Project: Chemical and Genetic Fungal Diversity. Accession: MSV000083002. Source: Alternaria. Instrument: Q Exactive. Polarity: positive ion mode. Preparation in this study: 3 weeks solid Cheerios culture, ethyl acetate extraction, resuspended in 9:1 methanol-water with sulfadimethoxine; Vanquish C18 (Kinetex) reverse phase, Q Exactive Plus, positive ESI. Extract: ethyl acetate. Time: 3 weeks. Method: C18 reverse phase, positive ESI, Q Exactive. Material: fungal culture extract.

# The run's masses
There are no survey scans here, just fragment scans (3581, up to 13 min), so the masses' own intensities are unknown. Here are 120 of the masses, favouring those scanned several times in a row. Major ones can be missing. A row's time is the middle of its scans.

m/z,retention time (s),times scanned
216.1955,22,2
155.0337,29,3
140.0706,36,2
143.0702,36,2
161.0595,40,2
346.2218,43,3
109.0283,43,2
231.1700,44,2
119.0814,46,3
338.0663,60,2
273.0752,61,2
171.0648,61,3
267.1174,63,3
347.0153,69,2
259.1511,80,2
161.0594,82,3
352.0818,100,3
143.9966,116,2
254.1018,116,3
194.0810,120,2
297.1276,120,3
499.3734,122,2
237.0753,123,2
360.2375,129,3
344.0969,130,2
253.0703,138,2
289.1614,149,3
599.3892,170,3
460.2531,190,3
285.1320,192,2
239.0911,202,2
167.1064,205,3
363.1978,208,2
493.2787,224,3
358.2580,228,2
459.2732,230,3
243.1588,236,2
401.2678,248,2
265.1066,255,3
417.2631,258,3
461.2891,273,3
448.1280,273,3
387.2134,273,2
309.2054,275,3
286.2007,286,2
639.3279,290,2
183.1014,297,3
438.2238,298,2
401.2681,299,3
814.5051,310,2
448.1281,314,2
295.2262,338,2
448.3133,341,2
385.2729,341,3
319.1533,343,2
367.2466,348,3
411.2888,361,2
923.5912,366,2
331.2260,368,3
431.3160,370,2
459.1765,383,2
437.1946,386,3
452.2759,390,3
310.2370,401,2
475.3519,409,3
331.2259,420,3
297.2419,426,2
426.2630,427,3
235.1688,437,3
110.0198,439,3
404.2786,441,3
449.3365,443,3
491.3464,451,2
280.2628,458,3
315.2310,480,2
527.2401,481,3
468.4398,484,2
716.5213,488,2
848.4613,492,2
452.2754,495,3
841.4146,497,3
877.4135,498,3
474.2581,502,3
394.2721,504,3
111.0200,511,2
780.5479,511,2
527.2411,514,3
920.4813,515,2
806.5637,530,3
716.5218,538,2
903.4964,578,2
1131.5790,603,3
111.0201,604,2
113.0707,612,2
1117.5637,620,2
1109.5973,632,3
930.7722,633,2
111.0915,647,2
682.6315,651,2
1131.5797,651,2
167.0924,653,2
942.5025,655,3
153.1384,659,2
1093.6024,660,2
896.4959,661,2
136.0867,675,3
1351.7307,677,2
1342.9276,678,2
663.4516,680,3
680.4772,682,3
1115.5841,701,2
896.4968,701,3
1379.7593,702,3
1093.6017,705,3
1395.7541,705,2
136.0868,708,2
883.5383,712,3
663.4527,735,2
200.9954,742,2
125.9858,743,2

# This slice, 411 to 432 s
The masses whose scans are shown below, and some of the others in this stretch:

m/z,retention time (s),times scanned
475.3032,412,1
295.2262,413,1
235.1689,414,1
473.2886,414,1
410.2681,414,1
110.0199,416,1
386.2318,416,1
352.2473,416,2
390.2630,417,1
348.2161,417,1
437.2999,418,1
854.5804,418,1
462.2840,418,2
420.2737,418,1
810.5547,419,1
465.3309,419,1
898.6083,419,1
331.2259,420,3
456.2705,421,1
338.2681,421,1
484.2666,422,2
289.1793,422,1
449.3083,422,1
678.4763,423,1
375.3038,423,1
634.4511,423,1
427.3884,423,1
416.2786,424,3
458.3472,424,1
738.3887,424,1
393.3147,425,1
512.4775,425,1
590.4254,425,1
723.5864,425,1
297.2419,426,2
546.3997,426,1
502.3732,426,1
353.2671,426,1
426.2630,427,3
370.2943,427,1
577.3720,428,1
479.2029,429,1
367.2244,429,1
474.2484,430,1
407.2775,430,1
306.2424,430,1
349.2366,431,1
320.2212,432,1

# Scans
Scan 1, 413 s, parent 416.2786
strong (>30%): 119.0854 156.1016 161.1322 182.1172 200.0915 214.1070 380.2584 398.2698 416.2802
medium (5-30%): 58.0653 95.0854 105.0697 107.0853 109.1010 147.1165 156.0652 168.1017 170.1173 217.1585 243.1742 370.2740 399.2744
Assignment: Ion C25H38NO4+, likely [M+H]+ of C25H37NO4; structure open.
Fragment ions:
  58.0653 = C3H8N+
  95.0854 = C7H11+
  105.0697 = C8H9+
  107.0853 = C8H11+
  109.1010 = C8H13+
  119.0854 = C9H11+
  147.1165 = C11H15+
  156.0652 = C7H10NO3+
  156.1016 = C8H14NO2+
  161.1322 = C12H17+
  168.1017 = C9H14NO2+
  170.1173 = C9H16NO2+
  182.1172 = C10H16NO2+
  200.0915 = C9H14NO4+
  214.1070 = C10H16NO4+
  217.1585 = C15H21O+
  243.1742 = C17H23O+
  370.2740 = C24H36NO2+ (loss of CH2O2)
  380.2584 = C25H34NO2+ (loss of 2 H2O)
  398.2698 = C25H36NO3+ (loss of H2O)
  416.2802 = precursor
Possible structures for C25H37NO4 [M+H]+ (probability):
  30% CC1CC(C)C2C(C=CC(C3(C)OC3C)C2C(=O)C2=C(O)C(C(C)C)N(C)C2=O)C1
  70% not listed

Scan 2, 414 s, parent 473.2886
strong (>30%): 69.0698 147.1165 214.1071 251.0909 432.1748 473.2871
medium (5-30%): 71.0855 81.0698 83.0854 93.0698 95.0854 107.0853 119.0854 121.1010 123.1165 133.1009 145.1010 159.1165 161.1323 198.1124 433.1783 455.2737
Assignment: Ion formula C28H41O6+; adduct and structure open.
Fragment ions:
  69.0698 = C5H9+
  71.0855 = C5H11+
  81.0698 = C6H9+
  83.0854 = C6H11+
  93.0698 = C7H9+
  95.0854 = C7H11+
  107.0853 = C8H11+
  119.0854 = C9H11+
  121.1010 = C9H13+
  123.1165 = C9H15+
  133.1009 = C10H13+
  145.1010 = C11H13+
  147.1165 = C11H15+
  159.1165 = C12H15+
  161.1323 = C12H17+
  251.0909 = C13H15O5+
  473.2871 = precursor
Possible structures for C28H40O6 [M+H]+ (probability):
  19% Macrocarpal E, CC(C)CC(c1c(O)c(C=O)c(O)c(C=O)c1O)C1CCC(C)C2=CC(C(C)(C)O)CCC21C
  10% CC(C)CC(=O)c1c(O)c(C=O)c(O)c(CC2(C)CC3C(C2)C(C)(O)CCC2C3C2(C)C)c1O
  6% CC(C)CC(=O)c1c(O)c(C=O)c(O)c(CC2(C)CCC3C2=CC(C(C)(C)O)CCC3C)c1O
  6% C=C1CCC(Cc2c(O)c(C=O)c(O)c(C(=O)CC(C)C)c2O)C2(C)CCC(C(C)(C)O)CC12
  4% CC(C)CC(=O)c1c(O)c(C=O)c(O)c(CC2(C)CCC3C2C2C(CCC3(C)O)C2(C)C)c1O
  55% not listed

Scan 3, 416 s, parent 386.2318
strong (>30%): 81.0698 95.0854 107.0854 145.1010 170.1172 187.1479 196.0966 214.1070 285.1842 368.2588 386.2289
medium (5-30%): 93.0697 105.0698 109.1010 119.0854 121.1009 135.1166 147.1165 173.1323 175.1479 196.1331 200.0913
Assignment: Ion formula C23H32NO4+; adduct and structure open.
Fragment ions:
  81.0698 = C6H9+
  93.0697 = C7H9+
  95.0854 = C7H11+
  105.0698 = C8H9+
  107.0854 = C8H11+
  109.1010 = C8H13+
  119.0854 = C9H11+
  121.1009 = C9H13+
  135.1166 = C10H15+
  145.1010 = C11H13+
  147.1165 = C11H15+
  170.1172 = C9H16NO2+
  173.1323 = C13H17+
  175.1479 = C13H19+
  187.1479 = C14H19+
  196.0966 = C10H14NO3+
  196.1331 = C11H18NO2+
  200.0913 = C9H14NO4+
  214.1070 = C10H16NO4+
  285.1842 = C19H25O2+
  386.2289 = precursor

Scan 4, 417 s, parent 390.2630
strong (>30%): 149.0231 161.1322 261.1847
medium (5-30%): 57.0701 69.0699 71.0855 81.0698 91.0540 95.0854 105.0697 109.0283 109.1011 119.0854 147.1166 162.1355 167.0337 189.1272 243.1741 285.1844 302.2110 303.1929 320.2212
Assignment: Ion formula C23H36NO4+; adduct and structure open.
Fragment ions:
  57.0701 = C4H9+
  69.0699 = C5H9+
  71.0855 = C5H11+
  81.0698 = C6H9+
  91.0540 = C7H7+
  95.0854 = C7H11+
  105.0697 = C8H9+
  109.0283 = C6H5O2+
  109.1011 = C8H13+
  119.0854 = C9H11+
  147.1166 = C11H15+
  149.0231 = C8H5O3+
  161.1322 = C12H17+
  167.0337 = C8H7O4+
  189.1272 = C13H17O+
  243.1741 = C17H23O+
  261.1847 = C17H25O2+
  285.1844 = C19H25O2+
  302.2110 = C19H28NO2+ (loss of C4H8O2)
  320.2212 = C19H30NO3+ (loss of C4H6O)

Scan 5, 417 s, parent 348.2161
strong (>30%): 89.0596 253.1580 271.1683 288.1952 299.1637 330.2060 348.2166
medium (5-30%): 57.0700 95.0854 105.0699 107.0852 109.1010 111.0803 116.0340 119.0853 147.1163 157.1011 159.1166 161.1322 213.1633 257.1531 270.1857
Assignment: Ion formula C20H30NO4+; adduct and structure open.
Fragment ions:
  57.0700 = C4H9+
  95.0854 = C7H11+
  105.0699 = C8H9+
  107.0852 = C8H11+
  109.1010 = C8H13+
  111.0803 = C7H11O+
  116.0340 = C4H6NO3+
  119.0853 = C9H11+
  147.1163 = C11H15+
  157.1011 = C12H13+
  159.1166 = C12H15+
  161.1322 = C12H17+
  213.1633 = C16H21+
  253.1580 = C18H21O+
  257.1531 = C17H21O2+ (loss of C3H9NO2)
  270.1857 = C18H24NO+ (loss of C2H6O3)
  271.1683 = C18H23O2+ (loss of C2H7NO2)
  288.1952 = C18H26NO2+ (loss of C2H4O2)
  299.1637 = C19H23O3+
  330.2060 = C20H28NO3+ (loss of H2O)
  348.2166 = precursor

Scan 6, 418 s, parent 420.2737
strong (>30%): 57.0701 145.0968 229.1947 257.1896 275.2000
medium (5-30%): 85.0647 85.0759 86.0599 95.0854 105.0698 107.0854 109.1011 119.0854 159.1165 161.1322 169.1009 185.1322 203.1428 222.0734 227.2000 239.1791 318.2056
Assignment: Ion formula probably C24H38NO5+.
Fragment ions:
  57.0701 = C4H9+
  85.0647 = C5H9O+
  86.0599 = C4H8NO+
  95.0854 = C7H11+
  105.0698 = C8H9+
  107.0854 = C8H11+
  109.1011 = C8H13+
  119.0854 = C9H11+
  159.1165 = C12H15+
  161.1322 = C12H17+
  169.1009 = C13H13+
  185.1322 = C14H17+
  203.1428 = C14H19O+
  227.2000 = C14H27O2+
  229.1947 = C17H25+
  239.1791 = C18H23+
  257.1896 = C18H25O+
  275.2000 = C18H27O2+
  318.2056 = C19H28NO3+

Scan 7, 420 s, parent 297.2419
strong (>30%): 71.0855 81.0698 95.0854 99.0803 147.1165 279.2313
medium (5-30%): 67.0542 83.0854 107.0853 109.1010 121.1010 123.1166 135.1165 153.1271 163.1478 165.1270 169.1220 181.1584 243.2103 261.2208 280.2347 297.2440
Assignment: Ion formula C18H33O3+; adduct and structure open.
Fragment ions:
  67.0542 = C5H7+
  71.0855 = C5H11+
  81.0698 = C6H9+
  83.0854 = C6H11+
  95.0854 = C7H11+
  99.0803 = C6H11O+
  107.0853 = C8H11+
  109.1010 = C8H13+
  121.1010 = C9H13+
  123.1166 = C9H15+
  135.1165 = C10H15+
  147.1165 = C11H15+
  153.1271 = C10H17O+
  163.1478 = C12H19+
  165.1270 = C11H17O+
  169.1220 = C10H17O2+
  181.1584 = C12H21O+
  243.2103 = C18H27+ (loss of 3 H2O)
  261.2208 = C18H29O+ (loss of 2 H2O)
  279.2313 = C18H31O2+ (loss of H2O)
  297.2440 = precursor

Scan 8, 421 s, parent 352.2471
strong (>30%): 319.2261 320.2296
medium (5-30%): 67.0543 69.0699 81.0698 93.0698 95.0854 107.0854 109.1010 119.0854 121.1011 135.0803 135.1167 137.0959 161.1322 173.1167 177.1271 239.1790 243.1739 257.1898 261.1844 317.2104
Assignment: Ion formula C20H34NO4+; adduct and structure open.
Fragment ions:
  67.0543 = C5H7+
  69.0699 = C5H9+
  81.0698 = C6H9+
  93.0698 = C7H9+
  95.0854 = C7H11+
  107.0854 = C8H11+
  109.1010 = C8H13+
  119.0854 = C9H11+
  121.1011 = C9H13+
  135.0803 = C9H11O+
  135.1167 = C10H15+
  137.0959 = C9H13O+
  161.1322 = C12H17+
  173.1167 = C9H17O3+
  177.1271 = C12H17O+
  239.1790 = C18H23+
  243.1739 = C17H23O+
  257.1898 = C18H25O+
  261.1844 = C17H25O2+ (loss of C3H9NO2)
  317.2104 = C20H29O3+ (loss of H2O + NH3)

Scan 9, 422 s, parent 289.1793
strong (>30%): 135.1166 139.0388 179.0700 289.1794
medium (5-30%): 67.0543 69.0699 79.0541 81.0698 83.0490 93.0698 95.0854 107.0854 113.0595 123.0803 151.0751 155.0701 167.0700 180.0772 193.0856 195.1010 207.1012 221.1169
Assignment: Ion formula C18H25O3+; adduct and structure open.
Fragment ions:
  67.0543 = C5H7+
  69.0699 = C5H9+
  79.0541 = C6H7+
  81.0698 = C6H9+
  83.0490 = C5H7O+
  93.0698 = C7H9+
  95.0854 = C7H11+
  107.0854 = C8H11+
  113.0595 = C6H9O2+
  123.0803 = C8H11O+
  135.1166 = C10H15+
  139.0388 = C7H7O3+
  151.0751 = C9H11O2+
  155.0701 = C8H11O3+
  167.0700 = C9H11O3+
  179.0700 = C10H11O3+
  193.0856 = C11H13O3+ (loss of C7H12)
  195.1010 = C11H15O3+ (loss of C7H10)
  207.1012 = C12H15O3+ (loss of C6H10)
  221.1169 = C13H17O3+ (loss of C5H8)
  289.1794 = precursor

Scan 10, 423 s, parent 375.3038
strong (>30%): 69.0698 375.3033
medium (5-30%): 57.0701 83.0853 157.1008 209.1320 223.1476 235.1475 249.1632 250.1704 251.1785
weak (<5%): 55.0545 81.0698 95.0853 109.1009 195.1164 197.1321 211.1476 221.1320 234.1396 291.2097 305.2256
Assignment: Ion formula C28H39+; adduct and structure open.
Fragment ions:
  55.0545 = C4H7+
  57.0701 = C4H9+
  69.0698 = C5H9+
  81.0698 = C6H9+
  83.0853 = C6H11+
  95.0853 = C7H11+
  109.1009 = C8H13+
  157.1008 = C12H13+
  195.1164 = C15H15+
  197.1321 = C15H17+
  209.1320 = C16H17+
  211.1476 = C16H19+
  221.1320 = C17H17+
  223.1476 = C17H19+
  235.1475 = C18H19+
  249.1632 = C19H21+
  250.1704 = C19H22+•
  251.1785 = C19H23+
  291.2097 = C22H27+ (loss of C6H12)
  305.2256 = C23H29+ (loss of C5H10)
  375.3033 = precursor

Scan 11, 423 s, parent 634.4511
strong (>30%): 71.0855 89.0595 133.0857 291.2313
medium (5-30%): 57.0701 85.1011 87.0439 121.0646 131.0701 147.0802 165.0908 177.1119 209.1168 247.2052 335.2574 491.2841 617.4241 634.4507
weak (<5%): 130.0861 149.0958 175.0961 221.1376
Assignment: Nonoxynol-9, C33H60O10, [M+NH4]+, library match (level 2). SMILES CCCCCCCCCc1ccc(OCCOCCOCCOCCOCCOCCOCCOCCOCCO)cc1. Compound class: Phenol ethers.
Fragment ions:
  57.0701 = C4H9+
  71.0855 = C5H11+
  85.1011 = C6H13+
  87.0439 = C4H7O2+
  89.0595 = C4H9O2+
  121.0646 = C8H9O+
  131.0701 = C6H11O3+
  133.0857 = C6H13O3+
  147.0802 = C10H11O+
  149.0958 = C10H13O+
  165.0908 = C10H13O2+
  175.0961 = C8H15O4+
  177.1119 = C8H17O4+
  209.1168 = C12H17O3+
  221.1376 = C10H21O5+
  247.2052 = C17H27O+
  291.2313 = C19H31O2+
  335.2574 = C21H35O3+
  491.2841 = C24H43O10+
  617.4241 = C33H61O10+ (loss of NH3)
  634.4507 = precursor

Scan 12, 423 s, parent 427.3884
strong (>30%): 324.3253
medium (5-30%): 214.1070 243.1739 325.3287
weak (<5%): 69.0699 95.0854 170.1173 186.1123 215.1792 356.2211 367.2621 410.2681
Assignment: Ion C25H51N2O3+, likely [M+H]+ of C25H50N2O3; structure open. Likely class: Carboxylic acids and derivatives.
Fragment ions:
  324.3253 = C21H42NO+
Possible structures for C25H50N2O3 [M+H]+ (probability):
  48% carboxymethyl-dimethyl-[3-(octadecanoylamino)propyl]azanium, CCCCCCCCCCCCCCCCCC(=O)NCCC[N+](C)(C)CC(=O)[O-]
  52% not listed

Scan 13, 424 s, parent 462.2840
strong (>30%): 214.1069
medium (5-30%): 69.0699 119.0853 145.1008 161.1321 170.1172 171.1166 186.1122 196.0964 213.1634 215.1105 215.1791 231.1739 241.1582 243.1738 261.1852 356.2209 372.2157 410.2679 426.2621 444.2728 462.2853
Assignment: Level 3: related to the [M+H]+ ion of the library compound, CCC(C)c1c(O)c(C(=O)C2C3C(C)CC(C)CC3C=CC2C2(C)OC2C)c(O)n1C, with +O2 (+31.9898 Da). That gives C26H39NO6 ([M+H]+). The scaffold is a hypothesis.
Fragment ions:
  69.0699 = C5H9+
  119.0853 = C9H11+
  145.1008 = C11H13+
  161.1321 = C12H17+
  170.1172 = C9H16NO2+
  171.1166 = C13H15+
  196.0964 = C10H14NO3+
  213.1634 = C16H21+
  214.1069 = C10H16NO4+
  215.1791 = C16H23+
  231.1739 = C16H23O+
  243.1738 = C17H23O+
  261.1852 = C17H25O2+
  372.2157 = C22H30NO4+ (loss of C4H10O2)
  426.2621 = C26H36NO4+ (loss of 2 H2O)
  444.2728 = C26H38NO5+ (loss of H2O)
  462.2853 = precursor

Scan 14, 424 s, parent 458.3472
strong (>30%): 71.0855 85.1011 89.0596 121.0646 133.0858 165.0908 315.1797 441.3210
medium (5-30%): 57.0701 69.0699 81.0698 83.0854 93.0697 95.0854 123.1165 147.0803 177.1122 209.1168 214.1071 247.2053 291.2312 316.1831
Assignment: Ion C25H48NO6+, likely [M+NH4]+ of C25H44O6; structure open. Likely class: Benzene and substituted derivatives.
Fragment ions:
  57.0701 = C4H9+
  69.0699 = C5H9+
  71.0855 = C5H11+
  81.0698 = C6H9+
  83.0854 = C6H11+
  85.1011 = C6H13+
  93.0697 = C7H9+
  95.0854 = C7H11+
  121.0646 = C8H9O+
  123.1165 = C9H15+
  147.0803 = C10H11O+
  165.0908 = C10H13O2+
  209.1168 = C12H17O3+
  214.1071 = C10H16NO4+
  247.2053 = C17H27O+
  315.1797 = C16H27O6+
  441.3210 = C25H45O6+ (loss of NH3)
Possible structures for C25H44O6 [M+NH4]+ (probability):
  28% CCCCCCC(C)(C)c1ccc(OCCOCCOCCOCCOCCO)cc1
  14% CCCCCCCCCc1ccc(OCCOCCOCCOCCOCCO)cc1
  58% not listed

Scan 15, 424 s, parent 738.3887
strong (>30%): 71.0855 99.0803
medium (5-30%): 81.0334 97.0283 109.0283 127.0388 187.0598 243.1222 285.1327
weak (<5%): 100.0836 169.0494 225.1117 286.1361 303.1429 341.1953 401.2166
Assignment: Ion C34H60NO16+, likely [M+NH4]+ of C34H56O16; structure open. Likely class: Saccharolipids.
Fragment ions:
  71.0855 = C5H11+
  81.0334 = C5H5O+
  97.0283 = C5H5O2+
  99.0803 = C6H11O+
  109.0283 = C6H5O2+
  127.0388 = C6H7O3+
  187.0598 = C8H11O5+
  243.1222 = C12H19O5+
  285.1327 = C14H21O6+

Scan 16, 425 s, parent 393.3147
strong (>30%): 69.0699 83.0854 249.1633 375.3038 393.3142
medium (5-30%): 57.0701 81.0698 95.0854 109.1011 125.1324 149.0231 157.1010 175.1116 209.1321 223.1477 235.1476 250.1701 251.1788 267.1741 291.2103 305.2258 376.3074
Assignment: Ion formula C28H41O+; adduct and structure open.
Fragment ions:
  57.0701 = C4H9+
  69.0699 = C5H9+
  81.0698 = C6H9+
  83.0854 = C6H11+
  95.0854 = C7H11+
  109.1011 = C8H13+
  125.1324 = C9H17+
  157.1010 = C12H13+
  175.1116 = C12H15O+
  209.1321 = C16H17+
  223.1477 = C17H19+
  235.1476 = C18H19+
  249.1633 = C19H21+
  251.1788 = C19H23+
  267.1741 = C19H23O+
  291.2103 = C22H27+
  305.2258 = C23H29+ (loss of C5H12O)
  375.3038 = C28H39+ (loss of H2O)
  393.3142 = precursor

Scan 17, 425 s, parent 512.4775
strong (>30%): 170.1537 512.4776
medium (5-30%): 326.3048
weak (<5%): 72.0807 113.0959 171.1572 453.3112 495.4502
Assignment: Ion formula probably C30H62N3O3+.
Fragment ions:
  113.0959 = C7H13O+
  170.1537 = C10H20NO+
  326.3048 = C20H40NO2+
  512.4776 = precursor

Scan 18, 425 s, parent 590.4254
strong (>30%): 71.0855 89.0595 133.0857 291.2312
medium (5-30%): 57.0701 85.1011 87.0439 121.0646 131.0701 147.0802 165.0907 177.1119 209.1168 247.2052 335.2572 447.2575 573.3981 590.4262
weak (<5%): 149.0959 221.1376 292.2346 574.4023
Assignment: Tentatively CCCCCCCCCc1ccc(OCCOCCOCCOCCOCCOCCOCCOCCO)cc1 or a related isomer (C31H56O9, [M+NH4]+). Likely class: Phenol ethers.
Fragment ions:
  57.0701 = C4H9+
  71.0855 = C5H11+
  85.1011 = C6H13+
  87.0439 = C4H7O2+
  121.0646 = C8H9O+
  131.0701 = C6H11O3+
  147.0802 = C10H11O+
  165.0907 = C10H13O2+
  209.1168 = C12H17O3+
  247.2052 = C17H27O+
  291.2312 = C19H31O2+
  447.2575 = C22H39O9+
  573.3981 = C31H57O9+ (loss of NH3)
  590.4262 = precursor
Possible structures for C31H56O9 [M+NH4]+ (probability):
  30% CCCCCCCCCc1ccc(OCCOCCOCCOCCOCCOCCOCCOCCO)cc1
  20% CCCCCCC(C)(C)c1ccc(OCCOCCOCCOCCOCCOCCOCCOCCO)cc1
  50% not listed

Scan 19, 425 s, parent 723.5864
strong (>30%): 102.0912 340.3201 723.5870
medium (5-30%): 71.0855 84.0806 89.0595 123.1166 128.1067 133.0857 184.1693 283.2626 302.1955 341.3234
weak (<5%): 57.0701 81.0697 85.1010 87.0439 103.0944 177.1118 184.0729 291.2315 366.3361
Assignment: Ion formula probably C42H79N2O7+. This scan alone may not settle the call.
Fragment ions:
  71.0855 = C5H11+
  81.0697 = C6H9+
  84.0806 = C5H10N+
  102.0912 = C5H12NO+
  123.1166 = C9H15+
  128.1067 = C7H14NO+
  184.1693 = C11H22NO+
  283.2626 = C18H35O2+
  302.1955 = C15H28NO5+
  340.3201 = C21H42NO2+
  723.5870 = precursor
Possible structures for C42H78N2O7 [M+H]+ (probability):
  12% CCCCCCCCCCCCCCCC(=O)OCCN1C(C)(C)CC(OC(=O)CCC(=O)OC2CC(C)(C)N(CCO)C(C)(C)C2)CC1(C)C (in silico)
  88% not listed

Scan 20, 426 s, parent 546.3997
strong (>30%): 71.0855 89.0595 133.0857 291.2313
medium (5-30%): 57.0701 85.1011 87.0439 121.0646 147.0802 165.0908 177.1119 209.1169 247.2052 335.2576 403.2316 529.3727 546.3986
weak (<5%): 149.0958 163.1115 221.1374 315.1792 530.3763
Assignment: Tentatively CCCCCCCCCc1ccc(OCCOCCOCCOCCOCCOCCOCCO)cc1 or a related isomer (C29H52O8, [M+NH4]+). Likely class: Benzene and substituted derivatives.
Fragment ions:
  57.0701 = C4H9+
  71.0855 = C5H11+
  85.1011 = C6H13+
  87.0439 = C4H7O2+
  121.0646 = C8H9O+
  147.0802 = C10H11O+
  149.0958 = C10H13O+
  165.0908 = C10H13O2+
  209.1169 = C12H17O3+
  247.2052 = C17H27O+
  291.2313 = C19H31O2+
  403.2316 = C20H35O8+
  529.3727 = C29H53O8+ (loss of NH3)
  546.3986 = precursor
Possible structures for C29H52O8 [M+NH4]+ (probability):
  22% CCCCCCCCCc1ccc(OCCOCCOCCOCCOCCOCCOCCO)cc1
  18% CCCCCCC(C)(C)c1ccc(OCCOCCOCCOCCOCCOCCOCCO)cc1
  60% not listed

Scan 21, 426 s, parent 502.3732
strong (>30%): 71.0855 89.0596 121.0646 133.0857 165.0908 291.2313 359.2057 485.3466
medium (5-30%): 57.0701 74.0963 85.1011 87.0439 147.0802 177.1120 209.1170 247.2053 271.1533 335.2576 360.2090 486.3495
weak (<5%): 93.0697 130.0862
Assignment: Ion formula C27H52NO7+; adduct and structure open. Likely class: Benzene and substituted derivatives.
Fragment ions:
  57.0701 = C4H9+
  71.0855 = C5H11+
  85.1011 = C6H13+
  87.0439 = C4H7O2+
  93.0697 = C7H9+
  121.0646 = C8H9O+
  147.0802 = C10H11O+
  165.0908 = C10H13O2+
  209.1170 = C12H17O3+
  247.2053 = C17H27O+
  271.1533 = C14H23O5+
  359.2057 = C18H31O7+
  485.3466 = C27H49O7+ (loss of NH3)

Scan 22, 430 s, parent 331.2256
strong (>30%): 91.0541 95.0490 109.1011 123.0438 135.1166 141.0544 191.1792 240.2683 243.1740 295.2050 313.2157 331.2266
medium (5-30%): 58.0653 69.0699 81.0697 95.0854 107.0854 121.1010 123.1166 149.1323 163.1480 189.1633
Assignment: Ion C21H31O3+, likely [M+H]+ of C21H30O3; structure open. Likely class: Prenol lipids.
Fragment ions:
  69.0699 = C5H9+
  81.0697 = C6H9+
  91.0541 = C7H7+
  95.0490 = C6H7O+
  95.0854 = C7H11+
  107.0854 = C8H11+
  109.1011 = C8H13+
  121.1010 = C9H13+
  123.0438 = C7H7O2+
  123.1166 = C9H15+
  135.1166 = C10H15+
  141.0544 = C7H9O3+
  149.1323 = C11H17+
  163.1480 = C12H19+
  189.1633 = C14H21+
  191.1792 = C14H23+
  243.1740 = C17H23O+ (loss of C4H8O2)
  295.2050 = C21H27O+ (loss of 2 H2O)
  313.2157 = C21H29O2+ (loss of H2O)
  331.2266 = precursor

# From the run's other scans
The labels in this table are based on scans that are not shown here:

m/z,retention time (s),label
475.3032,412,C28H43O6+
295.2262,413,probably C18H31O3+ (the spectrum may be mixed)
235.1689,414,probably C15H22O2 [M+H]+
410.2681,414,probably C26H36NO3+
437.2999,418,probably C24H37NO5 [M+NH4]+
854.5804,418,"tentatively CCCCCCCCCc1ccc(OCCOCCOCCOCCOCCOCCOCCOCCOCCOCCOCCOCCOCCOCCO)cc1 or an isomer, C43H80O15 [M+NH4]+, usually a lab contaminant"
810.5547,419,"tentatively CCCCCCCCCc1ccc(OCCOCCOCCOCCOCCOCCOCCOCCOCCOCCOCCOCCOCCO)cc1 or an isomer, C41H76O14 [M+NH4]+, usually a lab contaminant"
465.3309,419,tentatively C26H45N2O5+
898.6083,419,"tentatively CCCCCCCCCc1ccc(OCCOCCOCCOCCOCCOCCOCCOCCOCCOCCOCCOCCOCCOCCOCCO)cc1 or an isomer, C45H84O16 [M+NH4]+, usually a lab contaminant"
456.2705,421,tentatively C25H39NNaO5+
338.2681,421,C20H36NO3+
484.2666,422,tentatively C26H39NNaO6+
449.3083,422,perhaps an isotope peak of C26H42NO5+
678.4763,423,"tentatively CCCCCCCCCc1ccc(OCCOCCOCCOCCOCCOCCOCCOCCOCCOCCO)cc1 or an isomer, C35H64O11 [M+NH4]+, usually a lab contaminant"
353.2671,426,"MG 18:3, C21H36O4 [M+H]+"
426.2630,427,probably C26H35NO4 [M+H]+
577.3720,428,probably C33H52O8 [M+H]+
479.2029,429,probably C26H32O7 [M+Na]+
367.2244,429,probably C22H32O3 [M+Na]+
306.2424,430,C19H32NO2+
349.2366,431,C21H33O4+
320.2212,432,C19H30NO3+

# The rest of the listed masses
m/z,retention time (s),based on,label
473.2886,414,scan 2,C28H41O6+
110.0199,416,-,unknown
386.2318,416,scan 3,C23H32NO4+
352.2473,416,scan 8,C20H34NO4+
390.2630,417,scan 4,C23H36NO4+
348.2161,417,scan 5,C20H30NO4+
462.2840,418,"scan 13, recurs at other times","probably C26H39NO6 [M+H]+ (perhaps background, or a peak's tail)"
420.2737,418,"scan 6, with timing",probably [M+H]+ of the molecule that gives 437.2999 (C24H37NO5)
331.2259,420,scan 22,probably C21H30O3 [M+H]+
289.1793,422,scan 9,C18H25O3+
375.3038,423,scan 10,C28H39+
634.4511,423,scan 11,"putatively Nonoxynol-9, C33H60O10 [M+NH4]+, usually a lab contaminant"
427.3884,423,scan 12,probably C25H50N2O3 [M+H]+
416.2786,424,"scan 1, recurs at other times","probably C25H37NO4 [M+H]+ (perhaps background, or a peak's tail)"
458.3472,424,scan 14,probably C25H44O6 [M+NH4]+
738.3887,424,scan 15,probably C34H56O16 [M+NH4]+
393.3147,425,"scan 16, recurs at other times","C28H41O+ (perhaps background, or a peak's tail)"
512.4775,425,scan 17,tentatively C30H62N3O3+
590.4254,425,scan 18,"tentatively CCCCCCCCCc1ccc(OCCOCCOCCOCCOCCOCCOCCOCCO)cc1 or an isomer, C31H56O9 [M+NH4]+, usually a lab contaminant"
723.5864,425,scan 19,tentatively C42H79N2O7+
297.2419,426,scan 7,C18H33O3+
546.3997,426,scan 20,"tentatively CCCCCCCCCc1ccc(OCCOCCOCCOCCOCCOCCOCCO)cc1 or an isomer, C29H52O8 [M+NH4]+, usually a lab contaminant"
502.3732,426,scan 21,C27H52NO7+
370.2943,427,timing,probably [M+NH4]+ of the molecule that gives 353.2671 (MG 18:3)
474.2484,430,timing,probably [M+NH4]+ of the molecule that gives 479.2029 (C26H32O7)
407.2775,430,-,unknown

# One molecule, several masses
- At 418 s, 2 masses probably come from one molecule, C24H37NO5: 437.2999 [M+NH4]+ and 420.2737 [M+H]+.
- At 426 s, 2 masses probably come from one molecule, MG 18:3 (C21H36O4): 353.2671 [M+H]+ and 370.2943 [M+NH4]+.
- At 429 s, 2 masses probably come from one molecule, C26H32O7: 479.2029 [M+Na]+ and 474.2484 [M+NH4]+.